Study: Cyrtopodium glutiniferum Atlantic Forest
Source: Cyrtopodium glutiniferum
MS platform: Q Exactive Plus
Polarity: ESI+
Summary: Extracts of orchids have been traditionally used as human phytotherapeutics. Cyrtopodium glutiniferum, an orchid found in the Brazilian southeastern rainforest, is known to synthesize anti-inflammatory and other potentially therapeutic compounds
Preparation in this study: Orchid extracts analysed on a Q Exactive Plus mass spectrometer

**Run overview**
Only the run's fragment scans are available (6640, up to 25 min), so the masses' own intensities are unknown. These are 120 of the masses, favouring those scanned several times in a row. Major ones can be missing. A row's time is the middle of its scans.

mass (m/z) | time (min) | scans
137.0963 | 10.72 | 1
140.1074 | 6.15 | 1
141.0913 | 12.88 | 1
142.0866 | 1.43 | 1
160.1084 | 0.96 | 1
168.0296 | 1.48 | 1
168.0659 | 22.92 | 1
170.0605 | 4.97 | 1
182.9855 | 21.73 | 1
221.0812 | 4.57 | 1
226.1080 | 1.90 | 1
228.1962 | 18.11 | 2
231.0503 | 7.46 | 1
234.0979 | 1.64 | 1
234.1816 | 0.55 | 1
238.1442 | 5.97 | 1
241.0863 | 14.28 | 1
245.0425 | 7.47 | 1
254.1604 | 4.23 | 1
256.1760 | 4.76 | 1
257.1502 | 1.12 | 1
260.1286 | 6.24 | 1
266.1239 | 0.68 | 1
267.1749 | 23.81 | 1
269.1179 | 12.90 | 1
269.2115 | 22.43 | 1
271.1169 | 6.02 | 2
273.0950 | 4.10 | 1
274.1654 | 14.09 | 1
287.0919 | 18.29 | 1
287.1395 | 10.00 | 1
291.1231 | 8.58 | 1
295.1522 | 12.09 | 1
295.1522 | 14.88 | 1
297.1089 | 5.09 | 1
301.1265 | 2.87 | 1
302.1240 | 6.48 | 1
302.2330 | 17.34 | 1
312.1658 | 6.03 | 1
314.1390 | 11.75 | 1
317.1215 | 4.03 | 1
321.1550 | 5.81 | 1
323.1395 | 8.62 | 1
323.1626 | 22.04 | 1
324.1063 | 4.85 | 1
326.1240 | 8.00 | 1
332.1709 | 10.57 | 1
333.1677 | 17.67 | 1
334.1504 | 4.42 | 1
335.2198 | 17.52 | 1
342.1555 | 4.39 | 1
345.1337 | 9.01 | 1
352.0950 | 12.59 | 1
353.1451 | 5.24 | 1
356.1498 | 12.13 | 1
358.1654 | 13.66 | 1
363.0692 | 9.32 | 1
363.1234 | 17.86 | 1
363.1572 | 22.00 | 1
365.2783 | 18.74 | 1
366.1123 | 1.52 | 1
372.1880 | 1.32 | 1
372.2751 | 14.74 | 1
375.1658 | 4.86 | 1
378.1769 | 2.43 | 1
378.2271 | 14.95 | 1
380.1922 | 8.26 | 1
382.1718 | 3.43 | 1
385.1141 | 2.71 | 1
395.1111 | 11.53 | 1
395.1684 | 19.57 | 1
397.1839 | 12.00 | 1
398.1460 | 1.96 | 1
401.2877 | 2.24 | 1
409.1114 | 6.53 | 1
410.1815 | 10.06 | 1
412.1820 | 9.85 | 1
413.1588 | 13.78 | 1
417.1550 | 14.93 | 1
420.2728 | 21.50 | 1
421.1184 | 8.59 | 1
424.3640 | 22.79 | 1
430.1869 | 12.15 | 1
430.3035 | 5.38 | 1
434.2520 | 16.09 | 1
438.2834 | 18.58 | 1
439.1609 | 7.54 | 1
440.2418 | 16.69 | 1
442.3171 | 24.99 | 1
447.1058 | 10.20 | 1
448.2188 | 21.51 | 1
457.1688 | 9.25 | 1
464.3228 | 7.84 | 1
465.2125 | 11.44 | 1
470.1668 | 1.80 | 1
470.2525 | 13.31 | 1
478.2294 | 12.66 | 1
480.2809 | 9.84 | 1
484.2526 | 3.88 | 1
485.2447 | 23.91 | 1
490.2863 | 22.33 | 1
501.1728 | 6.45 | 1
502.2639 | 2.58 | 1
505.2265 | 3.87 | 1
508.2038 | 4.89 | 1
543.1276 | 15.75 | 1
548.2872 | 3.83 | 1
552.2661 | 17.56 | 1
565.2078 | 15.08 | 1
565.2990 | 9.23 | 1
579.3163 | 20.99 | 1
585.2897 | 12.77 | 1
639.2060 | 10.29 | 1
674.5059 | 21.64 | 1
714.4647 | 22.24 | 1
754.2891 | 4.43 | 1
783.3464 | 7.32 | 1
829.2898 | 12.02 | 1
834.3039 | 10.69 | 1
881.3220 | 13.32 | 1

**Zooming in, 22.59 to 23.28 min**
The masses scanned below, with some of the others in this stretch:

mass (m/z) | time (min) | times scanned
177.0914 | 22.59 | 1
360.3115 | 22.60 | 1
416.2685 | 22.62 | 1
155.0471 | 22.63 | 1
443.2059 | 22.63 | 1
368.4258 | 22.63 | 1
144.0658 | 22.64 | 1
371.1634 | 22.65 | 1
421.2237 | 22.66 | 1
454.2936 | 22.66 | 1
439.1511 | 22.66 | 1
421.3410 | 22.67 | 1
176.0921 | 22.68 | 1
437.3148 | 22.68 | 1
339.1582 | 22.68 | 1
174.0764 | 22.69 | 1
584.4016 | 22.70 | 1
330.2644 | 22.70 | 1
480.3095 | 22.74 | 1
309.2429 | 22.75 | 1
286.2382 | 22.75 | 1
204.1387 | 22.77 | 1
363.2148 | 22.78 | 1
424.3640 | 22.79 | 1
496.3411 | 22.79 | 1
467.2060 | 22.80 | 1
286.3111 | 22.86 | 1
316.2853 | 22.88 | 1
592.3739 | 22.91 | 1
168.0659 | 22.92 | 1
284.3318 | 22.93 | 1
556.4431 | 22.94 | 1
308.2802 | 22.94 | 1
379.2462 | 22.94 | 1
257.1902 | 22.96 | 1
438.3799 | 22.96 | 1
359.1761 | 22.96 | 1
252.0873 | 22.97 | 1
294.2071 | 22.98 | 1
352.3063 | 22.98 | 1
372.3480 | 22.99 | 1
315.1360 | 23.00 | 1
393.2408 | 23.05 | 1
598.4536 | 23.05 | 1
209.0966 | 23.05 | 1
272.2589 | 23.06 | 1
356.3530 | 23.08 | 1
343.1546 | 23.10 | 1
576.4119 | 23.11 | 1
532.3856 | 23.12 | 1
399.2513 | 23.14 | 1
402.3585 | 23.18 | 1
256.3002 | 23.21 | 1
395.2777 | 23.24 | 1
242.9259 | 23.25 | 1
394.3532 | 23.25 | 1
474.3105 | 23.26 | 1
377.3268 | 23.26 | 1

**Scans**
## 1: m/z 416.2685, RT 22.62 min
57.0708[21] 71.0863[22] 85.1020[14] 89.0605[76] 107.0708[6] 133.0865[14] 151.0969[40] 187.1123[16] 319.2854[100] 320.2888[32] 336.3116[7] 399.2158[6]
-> Tentatively 2-[2-(2-dodecoxyethoxy)ethoxy]ethyl hydrogen sulfate, CCCCCCCCCCCCOCCOCCOCCOS(=O)(=O)O or a related isomer (C18H38O7S, [M+NH4]+). Likely class: Organic sulfuric acids and derivatives.
Peak assignments: 319.2854: C18H39O4+ loss of H3NO3S; 187.1123: C13H15O+; 151.0969: C6H15O4+; 133.0865: C6H13O3+; 107.0708: C4H11O3+; 89.0605: C4H9O2+; 85.1020: C6H13+; 71.0863: C5H11+; 57.0708: C4H9+

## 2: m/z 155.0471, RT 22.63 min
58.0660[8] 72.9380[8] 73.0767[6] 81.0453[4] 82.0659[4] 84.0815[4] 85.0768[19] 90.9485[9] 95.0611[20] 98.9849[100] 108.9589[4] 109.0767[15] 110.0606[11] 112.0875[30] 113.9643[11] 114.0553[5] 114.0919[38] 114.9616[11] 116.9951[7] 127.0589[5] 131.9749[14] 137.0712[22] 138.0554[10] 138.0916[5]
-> Tentative composition C4H12O4P+.

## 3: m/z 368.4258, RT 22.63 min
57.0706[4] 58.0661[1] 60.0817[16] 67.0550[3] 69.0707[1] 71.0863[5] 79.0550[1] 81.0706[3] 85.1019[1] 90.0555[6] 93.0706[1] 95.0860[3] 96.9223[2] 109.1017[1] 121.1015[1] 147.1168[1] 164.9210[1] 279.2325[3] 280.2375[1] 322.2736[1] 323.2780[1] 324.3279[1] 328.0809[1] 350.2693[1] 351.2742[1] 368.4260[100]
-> Tentatively docosyl(trimethyl)azanium, CCCCCCCCCCCCCCCCCCCCCC[N+](C)(C)C or a related isomer (C25H54N, [M]+).
Peak assignments: 368.4260: C25H54N+ precursor; 85.1019: C6H13+; 71.0863: C5H11+; 69.0707: C5H9+; 60.0817: C3H10N+; 58.0661: C3H8N+; 57.0706: C4H9+
Ranked candidates for C25H54N [M]+: docosyl(trimethyl)azanium, CCCCCCCCCCCCCCCCCCCCCC[N+](C)(C)C: 36%; not listed: 64%

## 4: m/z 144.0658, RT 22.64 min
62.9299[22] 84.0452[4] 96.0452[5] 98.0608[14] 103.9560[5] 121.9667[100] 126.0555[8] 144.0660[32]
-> Ion formula C6H10NO3+; adduct and structure open. A better scan would help confirm this. Some main peaks are unassigned, so the spectrum may be mixed.

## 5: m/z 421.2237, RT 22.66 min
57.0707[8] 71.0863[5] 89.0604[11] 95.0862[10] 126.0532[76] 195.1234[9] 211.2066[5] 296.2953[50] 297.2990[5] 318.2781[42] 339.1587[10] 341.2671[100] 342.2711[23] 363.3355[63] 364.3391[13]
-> Appears at about the same time as scan 1, and the two masses fit one molecule, C18H38O7S, as [M+NH4]+ there and [M+Na]+ here. Tentatively 2-[2-(2-dodecoxyethoxy)ethoxy]ethyl hydrogen sulfate, CCCCCCCCCCCCOCCOCCOCCOS(=O)(=O)O or a related isomer (C18H38O7S, [M+Na]+).

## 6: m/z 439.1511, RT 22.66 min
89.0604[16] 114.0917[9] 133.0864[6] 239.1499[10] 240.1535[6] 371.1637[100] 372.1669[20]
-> Fragments with one fitting formula: 133.0864 C6H13O3+, 114.0917 C6H12NO+, 89.0604 C4H9O2+. Commonly read as 89.0604 (polyethylene glycol unit), though other structures fit.

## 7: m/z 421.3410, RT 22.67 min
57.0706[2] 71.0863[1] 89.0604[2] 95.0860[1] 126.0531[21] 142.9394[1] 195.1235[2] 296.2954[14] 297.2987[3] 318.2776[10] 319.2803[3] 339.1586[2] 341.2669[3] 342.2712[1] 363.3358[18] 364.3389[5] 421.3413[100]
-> Tentatively pendecamaine, CCCCCCCCCCCCCCCC(=O)NCCC[N+](C)(C)CC(=O)[O-] or a related isomer (C23H46N2O3, [M+Na]+). Likely class: Carboxylic acids and derivatives.
Peak assignments: 421.3413: C23H46N2NaO3+ precursor; 363.3358: C21H44N2NaO+ loss of C2H2O2; 318.2776: C19H37NNaO+; 296.2954: C19H38NO+; 126.0531: C4H9NNaO2+; 95.0860: C7H11+; 71.0863: C5H11+; 57.0706: C4H9+

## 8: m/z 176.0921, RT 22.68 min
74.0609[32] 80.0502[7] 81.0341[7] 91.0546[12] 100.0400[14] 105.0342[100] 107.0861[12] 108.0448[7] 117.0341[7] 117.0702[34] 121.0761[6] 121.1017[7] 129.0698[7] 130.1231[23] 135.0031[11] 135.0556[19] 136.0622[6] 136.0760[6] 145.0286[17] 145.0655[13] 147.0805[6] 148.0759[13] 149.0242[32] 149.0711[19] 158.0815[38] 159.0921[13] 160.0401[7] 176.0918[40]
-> C7H14NO4+; most likely C7H13NO4 as [M+H]+. No structure assigned.

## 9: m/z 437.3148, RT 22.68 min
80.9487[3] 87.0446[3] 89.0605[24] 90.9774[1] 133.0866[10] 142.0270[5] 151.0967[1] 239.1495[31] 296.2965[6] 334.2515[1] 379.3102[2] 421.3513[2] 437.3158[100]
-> Elutes with scan 7, and together they fit one molecule, C23H46N2O3, as [M+Na]+ there and [M+K]+ here. Going by this scan only: Losses from the precursor: C2H8NO4P to 296.2965. Fragments with one fitting formula: 133.0866 C6H13O3+, 89.0605 C4H9O2+, 87.0446 C4H7O2+. Commonly read as 133.0866 (polyethylene glycol unit), 89.0605 (polyethylene glycol unit), though other structures fit.

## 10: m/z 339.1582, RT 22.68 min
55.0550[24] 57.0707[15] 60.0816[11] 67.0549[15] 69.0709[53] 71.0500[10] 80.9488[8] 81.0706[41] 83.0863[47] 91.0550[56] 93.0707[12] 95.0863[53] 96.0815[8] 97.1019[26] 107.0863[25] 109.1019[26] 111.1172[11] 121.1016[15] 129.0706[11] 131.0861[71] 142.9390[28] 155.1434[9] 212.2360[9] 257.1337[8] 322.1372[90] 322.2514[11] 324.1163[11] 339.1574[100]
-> Fragments with one fitting formula: 155.1434 C10H19O+, 131.0861 C10H11+, 129.0706 C10H9+, 121.1016 C9H13+, 111.1172 C8H15+, 109.1019 C8H13+, 107.0863 C8H11+, 97.1019 C7H13+, 96.0815 C6H10N+, 95.0863 C7H11+, 93.0707 C7H9+, 91.0550 C7H7+, 83.0863 C6H11+, 81.0706 C6H9+, 67.0549 C5H7+, 60.0816 C3H10N+, 55.0550 C4H7+. Commonly read as 91.0550 (benzyl or tropylium), though other structures fit.

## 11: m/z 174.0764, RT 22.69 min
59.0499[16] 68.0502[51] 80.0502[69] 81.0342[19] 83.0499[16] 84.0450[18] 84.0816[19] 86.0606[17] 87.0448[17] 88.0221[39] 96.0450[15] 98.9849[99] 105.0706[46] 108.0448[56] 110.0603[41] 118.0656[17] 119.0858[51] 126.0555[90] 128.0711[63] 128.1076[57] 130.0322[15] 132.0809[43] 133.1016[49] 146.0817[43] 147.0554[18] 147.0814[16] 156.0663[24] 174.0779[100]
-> Tentative composition C7H12NO4+.
Peak assignments: 174.0779: C7H12NO4+ precursor; 156.0663: C7H10NO3+ loss of H2O; 146.0817: C6H12NO3+ loss of CO; 128.0711: C6H10NO2+ loss of CH2O2; 126.0555: C6H8NO2+ loss of CH4O2; 110.0603: C6H8NO+ loss of CH2O2 + H2O; 108.0448: C6H6NO+; 96.0450: C5H6NO+ loss of C2H6O3; 87.0448: C4H7O2+ loss of C3H5NO2; 86.0606: C4H8NO+ loss of C3H4O3; 84.0816: C5H10N+ loss of C2H2O4; 84.0450: C4H6NO+ loss of C3H6O3; 83.0499: C5H7O+ loss of C2H5NO3; 81.0342: C5H5O+ loss of C2H7NO3; 80.0502: C5H6N+ loss of C2H6O4; 68.0502: C4H6N+; 59.0499: C3H7O+

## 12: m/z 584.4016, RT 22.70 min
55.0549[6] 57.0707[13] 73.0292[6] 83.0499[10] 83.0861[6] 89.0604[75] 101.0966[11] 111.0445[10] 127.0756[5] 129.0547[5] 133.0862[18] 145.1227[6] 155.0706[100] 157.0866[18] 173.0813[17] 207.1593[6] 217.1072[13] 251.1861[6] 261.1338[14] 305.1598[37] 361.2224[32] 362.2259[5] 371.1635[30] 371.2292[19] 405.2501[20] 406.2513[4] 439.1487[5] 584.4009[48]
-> C28H58NO11+; most likely C28H54O11 as [M+NH4]+. No structure assigned.
Peak assignments: 584.4009: C28H58NO11+ precursor; 371.2292: C16H35O9+; 261.1338: C12H21O6+; 251.1861: C12H27O5+; 217.1072: C10H17O5+; 207.1593: C10H23O4+; 173.0813: C8H13O4+; 157.0866: C8H13O3+; 155.0706: C8H11O3+; 145.1227: C8H17O2+; 133.0862: C6H13O3+; 129.0547: C6H9O3+; 127.0756: C7H11O2+; 111.0445: C6H7O2+; 101.0966: C6H13O+; 89.0604: C4H9O2+; 83.0861: C6H11+; 83.0499: C5H7O+; 73.0292: C3H5O2+; 57.0707: C4H9+; 55.0549: C4H7+
Ranked candidates for C28H54O11 [M+NH4]+: CCCCOCCOCCOCCOCCOC(=O)CCCCC(=O)OCCOCCOCCOCCCC (in silico): 17%; not listed: 83%

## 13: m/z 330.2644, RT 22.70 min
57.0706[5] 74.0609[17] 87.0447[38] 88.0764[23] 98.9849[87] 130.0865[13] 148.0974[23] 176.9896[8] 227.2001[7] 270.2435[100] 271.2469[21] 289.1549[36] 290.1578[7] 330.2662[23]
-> C18H36NO4+; most likely C18H35NO4 as [M+H]+. No structure assigned.
Peak assignments: 330.2662: C18H36NO4+ precursor; 270.2435: C16H32NO2+ loss of C2H4O2; 148.0974: C6H14NO3+; 130.0865: C6H12NO2+; 88.0764: C4H10NO+; 87.0447: C4H7O2+; 74.0609: C3H8NO+; 57.0706: C4H9+
Ranked candidates for C18H35NO4 [M+H]+: 2-[dodecanoyl(2-hydroxyethyl)amino]ethyl acetate, CCCCCCCCCCCC(=O)N(CCO)CCOC(C)=O: 20%; not listed: 80%

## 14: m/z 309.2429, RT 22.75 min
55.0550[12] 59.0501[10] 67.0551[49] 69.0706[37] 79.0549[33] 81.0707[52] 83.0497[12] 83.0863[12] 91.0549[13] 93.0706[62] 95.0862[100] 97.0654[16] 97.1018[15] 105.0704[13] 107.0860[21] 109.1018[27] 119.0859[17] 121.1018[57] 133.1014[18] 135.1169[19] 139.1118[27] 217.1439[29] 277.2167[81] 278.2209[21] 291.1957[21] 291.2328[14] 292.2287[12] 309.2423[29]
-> Ion formula C19H33O3+; adduct and structure open. Likely class: Fatty Acyls.
Peak assignments: 309.2423: C19H33O3+ precursor; 291.2328: C19H31O2+ loss of H2O; 277.2167: C18H29O2+ loss of CH4O; 139.1118: C9H15O+; 135.1169: C10H15+; 133.1014: C10H13+; 121.1018: C9H13+; 119.0859: C9H11+; 109.1018: C8H13+; 107.0860: C8H11+; 105.0704: C8H9+; 97.1018: C7H13+; 97.0654: C6H9O+; 95.0862: C7H11+; 93.0706: C7H9+; 91.0549: C7H7+; 83.0863: C6H11+; 83.0497: C5H7O+; 81.0707: C6H9+; 79.0549: C6H7+; 69.0706: C5H9+; 67.0551: C5H7+; 59.0501: C3H7O+; 55.0550: C4H7+

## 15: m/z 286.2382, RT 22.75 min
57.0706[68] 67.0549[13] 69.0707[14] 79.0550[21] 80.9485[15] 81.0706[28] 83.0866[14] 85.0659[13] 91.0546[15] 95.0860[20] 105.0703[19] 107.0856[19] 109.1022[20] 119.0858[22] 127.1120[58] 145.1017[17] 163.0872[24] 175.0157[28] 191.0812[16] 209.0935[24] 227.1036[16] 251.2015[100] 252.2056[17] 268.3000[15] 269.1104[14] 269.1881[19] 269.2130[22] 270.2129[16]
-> Ion formula C16H32NO3+; adduct and structure open.
Peak assignments: 269.2130: C16H29O3+ loss of NH3; 251.2015: C16H27O2+ loss of H2O + NH3; 145.1017: C11H13+; 127.1120: C8H15O+; 119.0858: C9H11+; 109.1022: C8H13+; 107.0856: C8H11+; 105.0703: C8H9+; 95.0860: C7H11+; 91.0546: C7H7+; 85.0659: C5H9O+; 83.0866: C6H11+; 81.0706: C6H9+; 79.0550: C6H7+; 69.0707: C5H9+; 67.0549: C5H7+; 57.0706: C4H9+

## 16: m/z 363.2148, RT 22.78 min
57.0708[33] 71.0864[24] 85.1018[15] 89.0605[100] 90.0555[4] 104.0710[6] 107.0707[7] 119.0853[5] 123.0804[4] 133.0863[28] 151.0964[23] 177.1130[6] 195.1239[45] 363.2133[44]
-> Tentative composition C19H32NaO5+. Another ion of the same compound would help confirm this.
Peak assignments: 363.2133: C19H32NaO5+ precursor; 195.1239: C8H19O5+; 151.0964: C6H15O4+; 123.0804: C8H11O+; 119.0853: C9H11+; 107.0707: C4H11O3+; 85.1018: C6H13+; 71.0864: C5H11+; 57.0708: C4H9+

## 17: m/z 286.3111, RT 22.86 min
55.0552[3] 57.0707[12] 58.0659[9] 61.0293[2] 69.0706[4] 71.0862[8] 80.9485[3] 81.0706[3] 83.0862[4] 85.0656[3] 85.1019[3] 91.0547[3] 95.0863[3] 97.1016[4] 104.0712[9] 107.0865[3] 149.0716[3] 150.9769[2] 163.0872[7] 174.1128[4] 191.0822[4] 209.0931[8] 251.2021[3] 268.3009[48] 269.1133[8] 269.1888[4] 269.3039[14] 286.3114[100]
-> C18H40NO+; most likely C18H39NO as [M+H]+. No structure assigned.
Peak assignments: 286.3114: C18H40NO+ precursor; 268.3009: C18H38N+ loss of H2O; 97.1016: C7H13+; 95.0863: C7H11+; 85.1019: C6H13+; 85.0656: C5H9O+; 83.0862: C6H11+; 81.0706: C6H9+; 71.0862: C5H11+; 69.0706: C5H9+; 58.0659: C3H8N+; 57.0707: C4H9+; 55.0552: C4H7+

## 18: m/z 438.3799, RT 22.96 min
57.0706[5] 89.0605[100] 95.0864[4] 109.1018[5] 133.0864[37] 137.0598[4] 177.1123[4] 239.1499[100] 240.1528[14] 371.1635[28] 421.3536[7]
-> C23H52NO6+; most likely C23H48O6 as [M+NH4]+. No structure assigned. Likely class: Organooxygen compounds.
Peak assignments: 421.3536: C23H49O6+ loss of NH3; 239.1499: C10H23O6+; 137.0598: C8H9O2+; 109.1018: C8H13+; 95.0864: C7H11+; 57.0706: C4H9+

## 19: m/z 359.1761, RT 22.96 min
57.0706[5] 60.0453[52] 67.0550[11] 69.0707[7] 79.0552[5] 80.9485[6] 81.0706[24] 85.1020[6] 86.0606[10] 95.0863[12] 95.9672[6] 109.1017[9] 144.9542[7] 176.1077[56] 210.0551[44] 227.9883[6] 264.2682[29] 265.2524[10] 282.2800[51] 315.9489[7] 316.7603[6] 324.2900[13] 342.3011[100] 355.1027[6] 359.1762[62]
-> Fragments with one fitting formula: 109.1017 C8H13+, 95.0863 C7H11+, 86.0606 C4H8NO+, 85.1020 C6H13+, 81.0706 C6H9+, 69.0707 C5H9+, 67.0550 C5H7+, 57.0706 C4H9+.

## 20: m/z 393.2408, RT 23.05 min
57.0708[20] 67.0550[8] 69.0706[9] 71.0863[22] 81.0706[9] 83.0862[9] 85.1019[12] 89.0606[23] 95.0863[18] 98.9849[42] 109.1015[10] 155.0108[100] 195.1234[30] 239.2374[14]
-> C19H38O6P+; most likely C19H37O6P as [M+H]+. No structure assigned.
Peak assignments: 239.2374: C16H31O+; 155.0108: C3H8O5P+; 109.1015: C8H13+; 98.9849: H4O4P+; 95.0863: C7H11+; 89.0606: C4H9O2+; 85.1019: C6H13+; 83.0862: C6H11+; 81.0706: C6H9+; 71.0863: C5H11+; 69.0706: C5H9+; 67.0550: C5H7+; 57.0708: C4H9+
Ranked candidates for C19H37O6P [M+H]+: CPA(16:0/0:0), CCCCCCCCCCCCCCCC(=O)OCC1COP(=O)(O)O1: 42%; not listed: 58%

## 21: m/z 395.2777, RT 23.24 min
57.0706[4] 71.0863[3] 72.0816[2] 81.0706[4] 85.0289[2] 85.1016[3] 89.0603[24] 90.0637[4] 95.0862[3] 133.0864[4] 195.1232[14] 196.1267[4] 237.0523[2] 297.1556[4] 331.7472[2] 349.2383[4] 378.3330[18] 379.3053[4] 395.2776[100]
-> Fragments with one fitting formula: 133.0864 C6H13O3+, 95.0862 C7H11+, 89.0603 C4H9O2+, 85.1016 C6H13+, 85.0289 C4H5O2+, 81.0706 C6H9+, 72.0816 C4H10N+, 71.0863 C5H11+, 57.0706 C4H9+. Commonly read as 133.0864 (polyethylene glycol unit), 89.0603 (polyethylene glycol unit), though other structures fit.

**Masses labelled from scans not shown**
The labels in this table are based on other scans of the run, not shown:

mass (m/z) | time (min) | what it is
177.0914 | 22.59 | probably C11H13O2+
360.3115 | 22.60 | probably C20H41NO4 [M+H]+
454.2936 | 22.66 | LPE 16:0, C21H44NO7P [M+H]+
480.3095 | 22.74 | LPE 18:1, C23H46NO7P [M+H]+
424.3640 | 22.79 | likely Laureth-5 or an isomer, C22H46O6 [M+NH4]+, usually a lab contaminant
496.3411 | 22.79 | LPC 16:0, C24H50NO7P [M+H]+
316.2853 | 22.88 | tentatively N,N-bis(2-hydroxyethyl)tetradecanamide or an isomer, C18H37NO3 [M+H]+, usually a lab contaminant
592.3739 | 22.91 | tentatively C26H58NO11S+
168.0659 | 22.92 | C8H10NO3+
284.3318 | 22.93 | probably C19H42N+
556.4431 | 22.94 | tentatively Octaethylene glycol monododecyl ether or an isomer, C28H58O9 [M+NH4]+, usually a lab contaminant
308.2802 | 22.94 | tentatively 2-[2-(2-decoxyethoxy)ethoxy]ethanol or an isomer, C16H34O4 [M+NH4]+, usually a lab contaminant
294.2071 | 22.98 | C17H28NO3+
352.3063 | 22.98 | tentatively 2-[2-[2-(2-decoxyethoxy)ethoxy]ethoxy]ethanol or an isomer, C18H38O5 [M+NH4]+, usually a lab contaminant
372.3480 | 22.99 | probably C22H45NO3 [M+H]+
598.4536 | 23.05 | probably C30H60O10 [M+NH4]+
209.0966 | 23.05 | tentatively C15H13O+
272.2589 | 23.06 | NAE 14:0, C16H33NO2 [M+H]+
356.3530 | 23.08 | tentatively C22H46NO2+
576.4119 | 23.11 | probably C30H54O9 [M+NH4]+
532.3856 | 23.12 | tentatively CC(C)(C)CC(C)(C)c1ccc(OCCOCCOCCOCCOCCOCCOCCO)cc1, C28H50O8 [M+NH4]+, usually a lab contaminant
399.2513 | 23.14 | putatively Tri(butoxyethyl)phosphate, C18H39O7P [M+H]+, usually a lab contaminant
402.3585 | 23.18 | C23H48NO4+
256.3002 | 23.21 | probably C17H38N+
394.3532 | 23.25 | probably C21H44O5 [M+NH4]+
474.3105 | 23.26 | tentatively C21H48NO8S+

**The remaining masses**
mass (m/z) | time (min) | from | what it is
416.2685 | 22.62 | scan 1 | tentatively 2-[2-(2-dodecoxyethoxy)ethoxy]ethyl hydrogen sulfate or an isomer, C18H38O7S [M+NH4]+, usually a lab contaminant
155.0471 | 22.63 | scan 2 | tentatively C4H12O4P+
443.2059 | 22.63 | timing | probably [M+2Na-H]+ of the molecule that gives 416.2685 (C18H38O7S), usually a lab contaminant
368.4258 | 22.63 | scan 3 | tentatively docosyl(trimethyl)azanium or an isomer, C25H54N [M]+, usually a lab contaminant
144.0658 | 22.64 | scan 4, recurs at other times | probably C6H10NO3+ (the spectrum may be mixed) (perhaps background, or a peak's tail)
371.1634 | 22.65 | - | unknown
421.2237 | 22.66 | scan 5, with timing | probably [M+Na]+ of the molecule that gives 416.2685 (C18H38O7S), usually a lab contaminant
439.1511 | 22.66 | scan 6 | unknown
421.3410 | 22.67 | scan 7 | tentatively pendecamaine or an isomer, C23H46N2O3 [M+Na]+, usually a lab contaminant
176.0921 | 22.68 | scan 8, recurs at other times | probably C7H13NO4 [M+H]+ (perhaps background, or a peak's tail)
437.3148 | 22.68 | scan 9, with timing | probably [M+K]+ of the molecule that gives 421.3410 (tentatively pendecamaine or an isomer), usually a lab contaminant
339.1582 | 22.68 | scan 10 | unknown
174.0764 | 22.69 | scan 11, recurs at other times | tentatively C7H12NO4+ (perhaps background, or a peak's tail)
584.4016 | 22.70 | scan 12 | probably C28H54O11 [M+NH4]+
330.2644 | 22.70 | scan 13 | probably C18H35NO4 [M+H]+
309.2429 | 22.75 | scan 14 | C19H33O3+
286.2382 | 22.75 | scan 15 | C16H32NO3+
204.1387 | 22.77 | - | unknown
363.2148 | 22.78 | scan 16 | tentatively C19H32NaO5+
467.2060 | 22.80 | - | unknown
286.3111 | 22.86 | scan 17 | probably C18H39NO [M+H]+
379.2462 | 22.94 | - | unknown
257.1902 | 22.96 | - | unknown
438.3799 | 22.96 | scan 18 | probably C23H48O6 [M+NH4]+
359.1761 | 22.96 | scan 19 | unknown
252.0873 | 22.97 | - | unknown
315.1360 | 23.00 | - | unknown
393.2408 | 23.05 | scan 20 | probably C19H37O6P [M+H]+
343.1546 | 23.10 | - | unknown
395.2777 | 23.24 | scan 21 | unknown
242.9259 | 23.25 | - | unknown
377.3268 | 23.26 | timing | probably [M+H]+ of the molecule that gives 394.3532 (C21H44O5)

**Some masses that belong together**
- At 22.62 min, 3 masses probably come from one molecule, tentatively 2-[2-(2-dodecoxyethoxy)ethoxy]ethyl hydrogen sulfate or an isomer (C18H38O7S), usually a lab contaminant: 416.2685 [M+NH4]+, 421.2237 [M+Na]+ and 443.2059 [M+2Na-H]+.
- At 22.67 min, 2 masses probably come from one molecule, tentatively pendecamaine or an isomer (C23H46N2O3), usually a lab contaminant: 421.3410 [M+Na]+ and 437.3148 [M+K]+.
- At 23.25 min, 2 masses probably come from one molecule, C21H44O5: 394.3532 [M+NH4]+ and 377.3268 [M+H]+.